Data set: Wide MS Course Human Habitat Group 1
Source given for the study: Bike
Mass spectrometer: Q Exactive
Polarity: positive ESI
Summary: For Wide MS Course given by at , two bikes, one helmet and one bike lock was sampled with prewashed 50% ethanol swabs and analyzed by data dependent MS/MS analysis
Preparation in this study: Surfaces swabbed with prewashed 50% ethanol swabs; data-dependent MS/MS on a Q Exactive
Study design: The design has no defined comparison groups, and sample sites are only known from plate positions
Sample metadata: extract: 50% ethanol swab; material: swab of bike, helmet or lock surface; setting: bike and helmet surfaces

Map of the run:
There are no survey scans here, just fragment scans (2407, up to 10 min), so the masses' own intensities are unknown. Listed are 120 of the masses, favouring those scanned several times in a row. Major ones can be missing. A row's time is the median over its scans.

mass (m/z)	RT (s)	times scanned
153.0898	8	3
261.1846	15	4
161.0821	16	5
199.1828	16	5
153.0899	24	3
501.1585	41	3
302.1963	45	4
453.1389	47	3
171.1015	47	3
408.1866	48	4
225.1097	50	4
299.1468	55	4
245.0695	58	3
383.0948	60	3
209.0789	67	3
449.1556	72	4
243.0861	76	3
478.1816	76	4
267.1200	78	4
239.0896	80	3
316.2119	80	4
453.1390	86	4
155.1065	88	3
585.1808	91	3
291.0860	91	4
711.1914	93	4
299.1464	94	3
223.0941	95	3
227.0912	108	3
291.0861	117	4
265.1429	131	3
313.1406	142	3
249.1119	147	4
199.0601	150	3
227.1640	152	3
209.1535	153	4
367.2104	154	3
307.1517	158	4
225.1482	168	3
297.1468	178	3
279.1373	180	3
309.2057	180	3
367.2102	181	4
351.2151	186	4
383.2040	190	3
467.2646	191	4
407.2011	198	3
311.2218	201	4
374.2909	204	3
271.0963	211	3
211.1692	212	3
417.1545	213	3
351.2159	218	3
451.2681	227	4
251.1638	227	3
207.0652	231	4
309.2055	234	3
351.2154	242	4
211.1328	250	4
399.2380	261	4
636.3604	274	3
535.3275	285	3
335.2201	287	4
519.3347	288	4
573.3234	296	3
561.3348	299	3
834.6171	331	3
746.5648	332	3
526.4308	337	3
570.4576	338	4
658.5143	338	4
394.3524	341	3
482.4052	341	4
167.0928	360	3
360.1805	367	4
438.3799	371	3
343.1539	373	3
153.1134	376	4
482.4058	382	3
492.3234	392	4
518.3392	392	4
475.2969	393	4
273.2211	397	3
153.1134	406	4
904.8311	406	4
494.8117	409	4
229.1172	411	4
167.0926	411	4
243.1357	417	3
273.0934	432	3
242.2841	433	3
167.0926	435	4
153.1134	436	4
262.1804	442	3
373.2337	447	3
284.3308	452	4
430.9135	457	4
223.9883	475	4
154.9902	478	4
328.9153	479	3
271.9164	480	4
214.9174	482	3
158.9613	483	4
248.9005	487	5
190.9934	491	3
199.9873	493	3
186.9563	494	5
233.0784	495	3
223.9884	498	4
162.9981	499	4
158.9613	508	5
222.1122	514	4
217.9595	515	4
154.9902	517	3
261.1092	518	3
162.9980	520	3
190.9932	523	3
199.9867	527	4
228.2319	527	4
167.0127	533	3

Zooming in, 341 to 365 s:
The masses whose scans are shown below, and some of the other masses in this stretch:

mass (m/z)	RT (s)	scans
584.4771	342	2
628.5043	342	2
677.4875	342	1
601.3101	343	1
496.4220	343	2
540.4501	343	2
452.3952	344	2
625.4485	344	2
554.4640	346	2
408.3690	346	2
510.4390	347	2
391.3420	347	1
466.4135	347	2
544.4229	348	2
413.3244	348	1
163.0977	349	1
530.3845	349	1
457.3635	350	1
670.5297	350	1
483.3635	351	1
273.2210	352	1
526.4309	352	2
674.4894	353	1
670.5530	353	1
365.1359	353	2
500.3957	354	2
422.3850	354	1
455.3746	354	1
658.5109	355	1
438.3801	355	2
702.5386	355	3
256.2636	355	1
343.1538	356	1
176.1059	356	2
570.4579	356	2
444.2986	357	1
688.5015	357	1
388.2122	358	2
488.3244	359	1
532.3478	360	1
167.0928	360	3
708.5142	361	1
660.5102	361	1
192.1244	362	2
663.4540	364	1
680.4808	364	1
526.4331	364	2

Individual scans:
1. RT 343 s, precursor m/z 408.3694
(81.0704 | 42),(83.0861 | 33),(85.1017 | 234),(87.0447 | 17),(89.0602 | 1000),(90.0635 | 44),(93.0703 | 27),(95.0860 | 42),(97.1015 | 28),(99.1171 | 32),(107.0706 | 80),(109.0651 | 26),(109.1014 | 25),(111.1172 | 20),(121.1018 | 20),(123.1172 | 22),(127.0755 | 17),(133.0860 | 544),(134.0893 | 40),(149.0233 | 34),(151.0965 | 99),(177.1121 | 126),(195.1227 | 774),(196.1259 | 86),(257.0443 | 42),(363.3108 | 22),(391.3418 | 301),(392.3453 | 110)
Tentatively 2-[2-[2-(2-tetradecoxyethoxy)ethoxy]ethoxy]ethanol, CCCCCCCCCCCCCCOCCOCCOCCOCCO or a related isomer (C22H46O5, [M+NH4]+). (p = 0.69). Class: Organooxygen compounds.
Peaks:
  391.3418 C22H47O5+
  195.1227 C8H19O5+
  151.0965 C6H15O4+
  107.0706 C4H11O3+
  95.0860 C7H11+
  85.1017 C6H13+
  81.0704 C6H9+

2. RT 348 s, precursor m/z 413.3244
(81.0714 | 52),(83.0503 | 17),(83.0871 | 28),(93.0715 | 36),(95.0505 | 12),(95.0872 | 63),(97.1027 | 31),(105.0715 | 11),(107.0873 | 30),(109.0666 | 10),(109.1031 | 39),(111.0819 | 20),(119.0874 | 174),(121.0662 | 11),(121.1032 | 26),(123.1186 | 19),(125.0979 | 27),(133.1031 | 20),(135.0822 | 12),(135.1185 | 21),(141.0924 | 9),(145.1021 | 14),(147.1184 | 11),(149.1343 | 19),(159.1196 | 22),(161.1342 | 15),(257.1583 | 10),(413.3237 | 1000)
Appears at about the same time as scan 1, and the two masses fit one molecule, C22H46O5, as [M+NH4]+ there and [M+Na]+ here. The ion is then C22H46NaO5+.

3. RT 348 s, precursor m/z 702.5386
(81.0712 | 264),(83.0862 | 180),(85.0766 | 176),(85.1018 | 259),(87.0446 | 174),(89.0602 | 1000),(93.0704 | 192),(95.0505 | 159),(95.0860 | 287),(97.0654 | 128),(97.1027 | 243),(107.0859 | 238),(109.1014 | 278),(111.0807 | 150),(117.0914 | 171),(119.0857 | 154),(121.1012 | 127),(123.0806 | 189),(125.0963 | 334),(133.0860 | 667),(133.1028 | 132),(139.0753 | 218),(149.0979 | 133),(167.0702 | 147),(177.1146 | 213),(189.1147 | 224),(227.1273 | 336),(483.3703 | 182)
Ion formula probably C35H76NO12+. This scan alone may not settle the call. (p = 0.71).
Peaks:
  227.1273 C12H19O4+
  189.1147 C12H15NO+•
  177.1146 C11H15NO+•
  167.0702 C9H11O3+
  139.0753 C8H11O2+
  119.0857 C9H11+
  117.0914 C6H13O2+
  111.0807 C7H11O+
  109.1014 C8H13+
  107.0859 C8H11+
  97.0654 C6H9O+
  95.0860 C7H11+
  93.0704 C7H9+
  89.0602 C4H9O2+
  87.0446 C4H7O2+
  85.1018 C6H13+
  83.0862 C6H11+

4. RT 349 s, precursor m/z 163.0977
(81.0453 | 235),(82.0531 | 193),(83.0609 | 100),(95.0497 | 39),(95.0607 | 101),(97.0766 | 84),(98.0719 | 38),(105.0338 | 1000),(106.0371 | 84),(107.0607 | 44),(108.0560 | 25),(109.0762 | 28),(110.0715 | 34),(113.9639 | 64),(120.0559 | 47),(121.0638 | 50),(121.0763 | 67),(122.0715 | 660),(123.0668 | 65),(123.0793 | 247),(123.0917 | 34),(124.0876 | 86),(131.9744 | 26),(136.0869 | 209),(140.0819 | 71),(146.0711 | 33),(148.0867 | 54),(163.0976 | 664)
Ion formula C8H11N4+; adduct and structure open. (p = 1.00).
Peaks:
  163.0976 precursor
  136.0869 C7H10N3+
  124.0876 C6H10N3+
  122.0715 C6H8N3+
  121.0763 C7H9N2+
  120.0559 C6H6N3+
  107.0607 C6H7N2+
  97.0766 C5H9N2+
  95.0607 C5H7N2+
  83.0609 C4H7N2+
  81.0453 C4H5N2+

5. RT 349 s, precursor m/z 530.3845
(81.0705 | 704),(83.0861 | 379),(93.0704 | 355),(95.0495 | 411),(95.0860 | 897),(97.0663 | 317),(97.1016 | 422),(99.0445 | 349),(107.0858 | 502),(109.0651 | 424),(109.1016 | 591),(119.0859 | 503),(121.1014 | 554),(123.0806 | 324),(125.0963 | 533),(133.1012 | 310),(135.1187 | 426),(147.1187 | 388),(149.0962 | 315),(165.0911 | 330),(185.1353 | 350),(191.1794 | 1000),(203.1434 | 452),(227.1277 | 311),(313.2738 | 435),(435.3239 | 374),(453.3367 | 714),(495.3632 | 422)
Ion formula probably C32H52NO5+. (p = 0.56).
Peaks:
  453.3367 C30H45O3+
  435.3239 C30H43O2+
  313.2738 C19H37O3+
  227.1277 C12H19O4+
  203.1434 C14H19O+
  191.1794 C14H23+
  165.0911 C10H13O2+
  119.0859 C9H11+
  109.1016 C8H13+
  109.0651 C7H9O+
  107.0858 C8H11+
  99.0445 C5H7O2+
  97.1016 C7H13+
  95.0860 C7H11+
  95.0495 C6H7O+
  93.0704 C7H9+
  83.0861 C6H11+
  81.0705 C6H9+

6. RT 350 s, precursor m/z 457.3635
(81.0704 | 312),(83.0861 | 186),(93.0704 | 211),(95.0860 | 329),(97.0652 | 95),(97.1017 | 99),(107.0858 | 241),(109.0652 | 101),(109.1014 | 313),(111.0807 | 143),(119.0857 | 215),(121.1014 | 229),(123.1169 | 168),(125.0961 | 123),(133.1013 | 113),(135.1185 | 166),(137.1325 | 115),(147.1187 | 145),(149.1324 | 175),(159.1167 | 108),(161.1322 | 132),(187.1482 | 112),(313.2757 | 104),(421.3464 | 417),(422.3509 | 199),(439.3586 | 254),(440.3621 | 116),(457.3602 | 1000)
Small ions: 161.1322 C12H17+, 159.1167 C12H15+, 149.1324 C11H17+, 137.1325 C10H17+, 123.1169 C9H15+, 119.0857 C9H11+, 111.0807 C7H11O+, 109.1014 C8H13+, 109.0652 C7H9O+, 107.0858 C8H11+, 97.1017 C7H13+, 97.0652 C6H9O+, 95.0860 C7H11+, 93.0704 C7H9+, 83.0861 C6H11+, 81.0704 C6H9+.

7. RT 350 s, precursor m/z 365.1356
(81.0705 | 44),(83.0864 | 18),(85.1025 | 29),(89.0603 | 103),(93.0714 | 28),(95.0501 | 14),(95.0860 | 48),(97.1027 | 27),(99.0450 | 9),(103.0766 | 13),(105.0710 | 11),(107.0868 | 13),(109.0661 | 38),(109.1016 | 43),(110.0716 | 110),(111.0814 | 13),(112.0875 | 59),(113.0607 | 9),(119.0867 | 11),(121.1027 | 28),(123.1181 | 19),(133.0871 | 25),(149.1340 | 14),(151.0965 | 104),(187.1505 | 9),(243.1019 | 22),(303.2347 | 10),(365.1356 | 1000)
Ion formula probably C20H22NaO5+. (p = 0.59).
Peaks:
  365.1356 precursor
  243.1019 C15H15O3+
  151.0965 C6H15O4+
  111.0814 C7H11O+
  109.1016 C8H13+
  99.0450 C5H7O2+
  95.0860 C7H11+
  95.0501 C6H7O+
  83.0864 C6H11+
  81.0705 C6H9+

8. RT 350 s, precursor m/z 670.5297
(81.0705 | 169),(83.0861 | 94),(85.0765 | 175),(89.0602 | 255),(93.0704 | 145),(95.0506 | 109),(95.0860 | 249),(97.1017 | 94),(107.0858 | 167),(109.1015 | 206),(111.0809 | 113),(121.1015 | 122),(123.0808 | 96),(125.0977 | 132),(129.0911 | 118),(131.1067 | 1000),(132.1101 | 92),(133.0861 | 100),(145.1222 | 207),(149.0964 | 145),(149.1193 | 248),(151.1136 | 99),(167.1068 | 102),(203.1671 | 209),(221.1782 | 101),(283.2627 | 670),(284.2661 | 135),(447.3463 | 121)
Small ions: 145.1222 C8H17O2+, 131.1067 C7H15O2+, 129.0911 C7H13O2+, 111.0809 C7H11O+, 109.1015 C8H13+, 107.0858 C8H11+, 97.1017 C7H13+, 95.0860 C7H11+, 93.0704 C7H9+, 89.0602 C4H9O2+, 85.0765 C4H9N2+, 83.0861 C6H11+, 81.0705 C6H9+. Commonly read as 89.0602 (polyethylene glycol unit), though other structures fit.

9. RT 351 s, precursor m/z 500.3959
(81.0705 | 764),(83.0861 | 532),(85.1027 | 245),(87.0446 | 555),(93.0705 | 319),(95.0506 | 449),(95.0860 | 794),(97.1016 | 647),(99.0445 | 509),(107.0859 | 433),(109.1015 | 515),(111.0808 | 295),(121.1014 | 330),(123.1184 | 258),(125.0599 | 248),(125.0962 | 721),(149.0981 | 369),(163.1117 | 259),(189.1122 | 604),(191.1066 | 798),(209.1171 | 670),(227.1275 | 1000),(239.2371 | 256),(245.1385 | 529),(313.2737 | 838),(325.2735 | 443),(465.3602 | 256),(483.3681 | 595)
Ion formula probably C28H54NO6+. This scan alone may not settle the call. (p = 0.75).
Peaks:
  483.3681 C28H51O6+
  325.2735 C20H37O3+
  313.2737 C19H37O3+
  245.1385 C12H21O5+
  239.2371 C16H31O+
  227.1275 C12H19O4+
  209.1171 C12H17O3+
  191.1066 C12H15O2+
  189.1122 C9H17O4+
  163.1117 C11H15O+
  125.0599 C7H9O2+
  111.0808 C7H11O+
  109.1015 C8H13+
  107.0859 C8H11+
  99.0445 C5H7O2+
  97.1016 C7H13+
  95.0860 C7H11+
  93.0705 C7H9+
  87.0446 C4H7O2+
  83.0861 C6H11+
  81.0705 C6H9+

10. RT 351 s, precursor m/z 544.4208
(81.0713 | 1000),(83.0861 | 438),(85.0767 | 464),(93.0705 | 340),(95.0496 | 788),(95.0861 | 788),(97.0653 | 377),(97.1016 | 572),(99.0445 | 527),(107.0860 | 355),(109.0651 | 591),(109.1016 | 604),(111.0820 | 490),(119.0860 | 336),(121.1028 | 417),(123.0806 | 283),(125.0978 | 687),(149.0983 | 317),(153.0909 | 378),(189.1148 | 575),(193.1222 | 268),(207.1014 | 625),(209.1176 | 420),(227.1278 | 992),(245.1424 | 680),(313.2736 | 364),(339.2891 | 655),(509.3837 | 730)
Ion formula C30H58NO7+; adduct and structure open. (p = 0.95).
Peaks:
  509.3837 C30H53O6+
  339.2891 C21H39O3+
  313.2736 C19H37O3+
  227.1278 C12H19O4+
  209.1176 C12H17O3+
  207.1014 C12H15O3+
  193.1222 C12H17O2+
  189.1148 C12H15NO+•
  119.0860 C9H11+
  109.1016 C8H13+
  109.0651 C7H9O+
  107.0860 C8H11+
  99.0445 C5H7O2+
  97.1016 C7H13+
  97.0653 C6H9O+
  95.0861 C7H11+
  95.0496 C6H7O+
  93.0705 C7H9+
  83.0861 C6H11+

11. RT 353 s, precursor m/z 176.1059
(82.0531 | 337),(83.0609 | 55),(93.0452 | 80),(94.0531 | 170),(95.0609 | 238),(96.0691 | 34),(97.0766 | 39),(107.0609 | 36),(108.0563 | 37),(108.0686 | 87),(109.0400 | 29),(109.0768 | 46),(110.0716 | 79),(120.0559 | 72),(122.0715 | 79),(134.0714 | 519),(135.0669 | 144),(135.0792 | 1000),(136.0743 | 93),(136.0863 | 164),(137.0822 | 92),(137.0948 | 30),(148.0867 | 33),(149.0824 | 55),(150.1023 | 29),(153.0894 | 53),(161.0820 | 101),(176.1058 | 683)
Ion formula probably C11H14NO+. The call may need more than this one scan.

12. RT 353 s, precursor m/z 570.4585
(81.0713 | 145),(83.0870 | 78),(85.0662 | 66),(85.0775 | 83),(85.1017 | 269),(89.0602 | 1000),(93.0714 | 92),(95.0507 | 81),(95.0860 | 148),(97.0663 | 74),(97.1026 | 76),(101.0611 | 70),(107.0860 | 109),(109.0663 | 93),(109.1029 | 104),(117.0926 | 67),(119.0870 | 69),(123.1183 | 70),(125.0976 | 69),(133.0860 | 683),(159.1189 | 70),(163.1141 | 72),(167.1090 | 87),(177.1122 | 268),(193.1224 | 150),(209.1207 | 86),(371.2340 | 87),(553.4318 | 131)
C29H64NO9+; most likely C29H60O9 as [M+NH4]+. No structure assigned. This scan alone may not settle the call. (p = 0.76).
Peaks:
  553.4318 C29H61O9+
  193.1224 C12H17O2+
  177.1122 C8H17O4+
  107.0860 C8H11+
  95.0860 C7H11+
  89.0602 C4H9O2+
  85.1017 C6H13+
Possible structures for C29H60O9 [M+NH4]+ (probability):
  0.14 CCCCCCCCCCCCCOCCOCCOCCOCCOCCOCCOCCOCCO
  0.86 other

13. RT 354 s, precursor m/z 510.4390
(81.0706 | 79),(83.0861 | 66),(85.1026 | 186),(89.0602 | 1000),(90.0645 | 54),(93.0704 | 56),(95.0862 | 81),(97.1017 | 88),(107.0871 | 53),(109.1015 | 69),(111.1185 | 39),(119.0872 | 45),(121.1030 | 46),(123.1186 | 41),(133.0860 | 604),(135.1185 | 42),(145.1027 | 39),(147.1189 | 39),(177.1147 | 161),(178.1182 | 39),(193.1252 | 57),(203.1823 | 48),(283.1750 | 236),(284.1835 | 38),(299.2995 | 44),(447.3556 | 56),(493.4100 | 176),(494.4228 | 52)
Small ions: 109.1015 C8H13+, 97.1017 C7H13+, 95.0862 C7H11+, 93.0704 C7H9+, 89.0602 C4H9O2+, 83.0861 C6H11+, 81.0706 C6H9+. Commonly read as 89.0602 (polyethylene glycol unit), though other structures fit.

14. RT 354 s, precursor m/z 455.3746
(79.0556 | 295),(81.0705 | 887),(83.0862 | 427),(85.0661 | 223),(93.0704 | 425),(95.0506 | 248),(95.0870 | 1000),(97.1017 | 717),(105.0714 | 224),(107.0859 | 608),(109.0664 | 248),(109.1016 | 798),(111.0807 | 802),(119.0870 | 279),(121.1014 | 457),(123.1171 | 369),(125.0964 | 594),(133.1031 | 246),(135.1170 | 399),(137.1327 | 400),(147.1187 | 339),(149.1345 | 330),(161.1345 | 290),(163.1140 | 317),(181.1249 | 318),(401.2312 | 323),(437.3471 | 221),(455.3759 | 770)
Small ions: 137.1327 C10H17+, 135.1170 C10H15+, 123.1171 C9H15+, 111.0807 C7H11O+, 109.1016 C8H13+, 107.0859 C8H11+, 97.1017 C7H13+, 93.0704 C7H9+, 83.0862 C6H11+, 81.0705 C6H9+.

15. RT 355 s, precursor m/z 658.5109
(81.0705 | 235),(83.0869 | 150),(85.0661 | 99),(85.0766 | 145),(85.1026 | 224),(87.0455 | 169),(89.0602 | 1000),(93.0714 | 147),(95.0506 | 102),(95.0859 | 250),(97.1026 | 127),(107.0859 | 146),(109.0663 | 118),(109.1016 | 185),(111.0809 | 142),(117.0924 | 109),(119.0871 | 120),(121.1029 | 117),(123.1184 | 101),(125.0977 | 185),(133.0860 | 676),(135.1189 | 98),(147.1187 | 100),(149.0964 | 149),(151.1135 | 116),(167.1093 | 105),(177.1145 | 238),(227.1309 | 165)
Ion formula probably C33H72NO11+. (p = 0.58).
Peaks:
  227.1309 C15H17NO+•
  177.1145 C11H15NO+•
  111.0809 C7H11O+
  109.1016 C8H13+
  107.0859 C8H11+
  95.0859 C7H11+
  89.0602 C4H9O2+
  81.0705 C6H9+

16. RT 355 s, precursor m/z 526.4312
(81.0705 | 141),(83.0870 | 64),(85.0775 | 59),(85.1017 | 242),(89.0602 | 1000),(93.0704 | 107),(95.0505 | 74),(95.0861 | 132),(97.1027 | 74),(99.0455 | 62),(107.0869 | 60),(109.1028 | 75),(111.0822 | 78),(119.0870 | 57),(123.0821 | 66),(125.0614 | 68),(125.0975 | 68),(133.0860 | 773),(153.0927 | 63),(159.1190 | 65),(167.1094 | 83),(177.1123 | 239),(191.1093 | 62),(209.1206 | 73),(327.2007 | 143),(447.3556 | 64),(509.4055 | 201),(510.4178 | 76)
C27H60NO8+; most likely C27H56O8 as [M+NH4]+. No structure assigned. (p = 0.88). Class: Organooxygen compounds. This scan alone may not settle the call.
Peaks:
  509.4055 C27H57O8+
  327.2007 C14H31O8+
  95.0861 C7H11+
  93.0704 C7H9+
  85.1017 C6H13+
  81.0705 C6H9+

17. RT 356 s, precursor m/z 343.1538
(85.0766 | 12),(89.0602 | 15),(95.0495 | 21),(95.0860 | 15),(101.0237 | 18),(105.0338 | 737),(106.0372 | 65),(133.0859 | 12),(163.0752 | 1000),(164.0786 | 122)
Tentatively Di(propylene glycol) dibenzoate, CC(COCC(C)OC(=O)c1ccccc1)OC(=O)c1ccccc1 (C20H22O5, [M+H]+). (p = 0.61). Class: Benzene and substituted derivatives.
Peaks:
  163.0752 C10H11O2+
  105.0338 C7H5O+
Possible structures for C20H22O5 [M+H]+ (probability):
  0.61 Di(propylene glycol) dibenzoate, CC(COCC(C)OC(=O)c1ccccc1)OC(=O)c1ccccc1
  0.11 2-(2-benzoyloxypropoxy)propyl benzoate, CC(COC(=O)c1ccccc1)OCC(C)OC(=O)c1ccccc1
  0.10 3-(3-benzoyloxypropoxy)propyl benzoate, O=C(OCCCOCCCOC(=O)c1ccccc1)c1ccccc1
  0.09 2-(1-benzoyloxypropan-2-yloxy)propyl benzoate, CC(COC(=O)c1ccccc1)OC(C)COC(=O)c1ccccc1
  0.09 other

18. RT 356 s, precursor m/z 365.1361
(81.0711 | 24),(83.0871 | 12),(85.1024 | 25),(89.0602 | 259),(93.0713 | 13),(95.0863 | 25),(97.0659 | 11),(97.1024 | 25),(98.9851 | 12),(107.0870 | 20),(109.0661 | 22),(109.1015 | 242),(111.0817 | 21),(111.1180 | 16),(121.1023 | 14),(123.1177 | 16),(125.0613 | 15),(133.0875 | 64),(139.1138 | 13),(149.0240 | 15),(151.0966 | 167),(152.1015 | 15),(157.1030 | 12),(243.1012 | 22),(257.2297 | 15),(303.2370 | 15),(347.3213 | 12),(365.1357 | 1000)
Comes out with scan 17, and the two masses fit one molecule, C20H22O5, as [M+H]+ there and [M+Na]+ here. The ion is then C20H22NaO5+.
Peaks:
  365.1357 precursor
  243.1012 C15H15O3+
  151.0966 C6H15O4+
  149.0240 C8H5O3+
  123.1177 C9H15+
  109.1015 C8H13+
  95.0863 C7H11+

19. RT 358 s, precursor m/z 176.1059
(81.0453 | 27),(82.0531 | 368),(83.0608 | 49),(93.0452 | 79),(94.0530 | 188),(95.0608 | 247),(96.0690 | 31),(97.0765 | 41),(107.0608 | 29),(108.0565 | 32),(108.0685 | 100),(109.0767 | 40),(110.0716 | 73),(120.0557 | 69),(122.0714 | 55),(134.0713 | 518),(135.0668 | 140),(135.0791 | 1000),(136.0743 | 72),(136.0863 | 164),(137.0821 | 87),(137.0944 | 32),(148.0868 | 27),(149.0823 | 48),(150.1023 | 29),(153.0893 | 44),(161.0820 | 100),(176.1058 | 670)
Ion formula probably C11H14NO+. The call may need more than this one scan.

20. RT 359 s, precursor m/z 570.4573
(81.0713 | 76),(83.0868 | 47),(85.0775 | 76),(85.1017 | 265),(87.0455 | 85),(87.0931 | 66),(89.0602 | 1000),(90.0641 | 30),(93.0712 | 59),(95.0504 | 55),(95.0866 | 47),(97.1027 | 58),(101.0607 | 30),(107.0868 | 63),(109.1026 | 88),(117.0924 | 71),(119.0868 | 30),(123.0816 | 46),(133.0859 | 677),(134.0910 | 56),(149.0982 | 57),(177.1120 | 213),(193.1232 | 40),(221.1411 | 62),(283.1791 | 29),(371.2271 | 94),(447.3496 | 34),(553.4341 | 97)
C29H64NO9+; most likely C29H60O9 as [M+NH4]+. No structure assigned. This scan alone may not settle the call. (p = 0.86).
Peaks:
  371.2271 C16H35O9+
  177.1120 C8H17O4+
  89.0602 C4H9O2+
  85.1017 C6H13+
Possible structures for C29H60O9 [M+NH4]+ (probability):
  0.16 CCCCCCCCCCCCCOCCOCCOCCOCCOCCOCCOCCOCCO
  0.84 other

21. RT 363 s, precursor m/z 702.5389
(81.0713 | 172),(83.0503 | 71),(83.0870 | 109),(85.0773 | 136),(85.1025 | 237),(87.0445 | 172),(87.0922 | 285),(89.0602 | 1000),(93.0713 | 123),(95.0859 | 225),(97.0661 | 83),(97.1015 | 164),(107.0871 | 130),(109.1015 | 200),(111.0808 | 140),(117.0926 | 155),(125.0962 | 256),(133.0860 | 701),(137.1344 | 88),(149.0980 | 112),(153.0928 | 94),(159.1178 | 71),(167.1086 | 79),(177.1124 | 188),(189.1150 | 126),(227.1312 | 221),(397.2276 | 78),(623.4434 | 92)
Ion formula probably C35H76NO12+. This scan alone may not settle the call. (p = 0.66).
Peaks:
  227.1312 C15H17NO+•
  189.1150 C12H15NO+•
  177.1124 C8H17O4+
  159.1178 C12H15+
  111.0808 C7H11O+
  109.1015 C8H13+
  97.1015 C7H13+
  95.0859 C7H11+
  89.0602 C4H9O2+
  87.0445 C4H7O2+

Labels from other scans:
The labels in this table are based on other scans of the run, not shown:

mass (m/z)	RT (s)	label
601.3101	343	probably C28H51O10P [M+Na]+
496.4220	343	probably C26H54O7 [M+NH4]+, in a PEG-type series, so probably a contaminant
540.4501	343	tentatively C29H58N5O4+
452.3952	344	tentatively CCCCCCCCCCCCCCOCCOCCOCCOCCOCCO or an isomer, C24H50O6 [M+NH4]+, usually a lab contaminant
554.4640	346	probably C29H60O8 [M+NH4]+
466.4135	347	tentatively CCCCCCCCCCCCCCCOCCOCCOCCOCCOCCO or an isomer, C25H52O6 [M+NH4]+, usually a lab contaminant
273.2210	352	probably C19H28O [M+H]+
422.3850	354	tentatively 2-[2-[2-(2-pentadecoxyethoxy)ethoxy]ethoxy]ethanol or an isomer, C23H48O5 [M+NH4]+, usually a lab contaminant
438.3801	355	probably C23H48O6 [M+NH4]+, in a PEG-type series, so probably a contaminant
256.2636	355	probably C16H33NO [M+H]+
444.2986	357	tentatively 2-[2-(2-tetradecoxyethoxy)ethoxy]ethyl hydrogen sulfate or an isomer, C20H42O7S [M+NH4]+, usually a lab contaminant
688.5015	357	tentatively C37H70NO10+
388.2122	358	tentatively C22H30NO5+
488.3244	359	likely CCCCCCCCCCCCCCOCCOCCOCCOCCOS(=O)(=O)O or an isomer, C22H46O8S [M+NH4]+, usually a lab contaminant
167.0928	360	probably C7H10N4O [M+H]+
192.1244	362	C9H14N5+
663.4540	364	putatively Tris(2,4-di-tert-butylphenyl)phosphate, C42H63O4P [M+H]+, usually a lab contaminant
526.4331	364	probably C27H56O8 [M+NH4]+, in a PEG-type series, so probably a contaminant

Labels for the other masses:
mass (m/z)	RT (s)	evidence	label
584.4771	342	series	probably a PEG-type polymer or detergent, in a series 44.026 Da apart in neutral mass
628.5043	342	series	probably a PEG-type polymer or detergent, in a series 44.026 Da apart in neutral mass
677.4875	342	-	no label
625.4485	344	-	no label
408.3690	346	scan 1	tentatively 2-[2-[2-(2-tetradecoxyethoxy)ethoxy]ethoxy]ethanol or an isomer, C22H46O5 [M+NH4]+, usually a lab contaminant
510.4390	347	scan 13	no label
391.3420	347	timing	probably [M+H]+ of the molecule that gives 408.3690 (C22H46O5), usually a lab contaminant
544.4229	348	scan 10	C30H58NO7+
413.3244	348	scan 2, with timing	probably [M+Na]+ of the molecule that gives 408.3690 (C22H46O5), usually a lab contaminant
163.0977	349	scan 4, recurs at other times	C8H11N4+ (perhaps background, or a peak's tail)
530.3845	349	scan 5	tentatively C32H52NO5+
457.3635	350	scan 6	no label
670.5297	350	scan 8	no label
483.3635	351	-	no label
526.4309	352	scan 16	probably C27H56O8 [M+NH4]+, in a PEG-type series, so probably a contaminant
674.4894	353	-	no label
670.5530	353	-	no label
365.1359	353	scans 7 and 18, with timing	probably [M+Na]+ of the molecule that gives 343.1538 (tentatively Di(propylene glycol) dibenzoate), usually a lab contaminant
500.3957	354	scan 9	tentatively C28H54NO6+
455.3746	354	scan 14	no label
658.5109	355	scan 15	tentatively C33H72NO11+
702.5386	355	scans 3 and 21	tentatively C35H76NO12+
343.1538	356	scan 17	tentatively Di(propylene glycol) dibenzoate, C20H22O5 [M+H]+, usually a lab contaminant
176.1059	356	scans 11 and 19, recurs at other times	tentatively C11H14NO+ (perhaps background, or a peak's tail)
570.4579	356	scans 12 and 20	probably C29H60O9 [M+NH4]+, in a PEG-type series, so probably a contaminant
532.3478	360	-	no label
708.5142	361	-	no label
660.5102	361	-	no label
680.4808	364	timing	probably [M+NH4]+ of the molecule that gives 663.4540 (putatively Tris(2,4-di-tert-butylphenyl)phosphate), usually a lab contaminant

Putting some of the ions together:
- At 346 s, 3 masses probably come from one molecule, tentatively 2-[2-[2-(2-tetradecoxyethoxy)ethoxy]ethoxy]ethanol or an isomer (C22H46O5), usually a lab contaminant: 408.3690 [M+NH4]+, 391.3420 [M+H]+ and 413.3244 [M+Na]+.
- At 356 s, 2 masses probably come from one molecule, tentatively Di(propylene glycol) dibenzoate (C20H22O5), usually a lab contaminant: 343.1538 [M+H]+ and 365.1359 [M+Na]+.
- At 364 s, 2 masses probably come from one molecule, putatively Tris(2,4-di-tert-butylphenyl)phosphate (C42H63O4P), usually a lab contaminant: 663.4540 [M+H]+ and 680.4808 [M+NH4]+.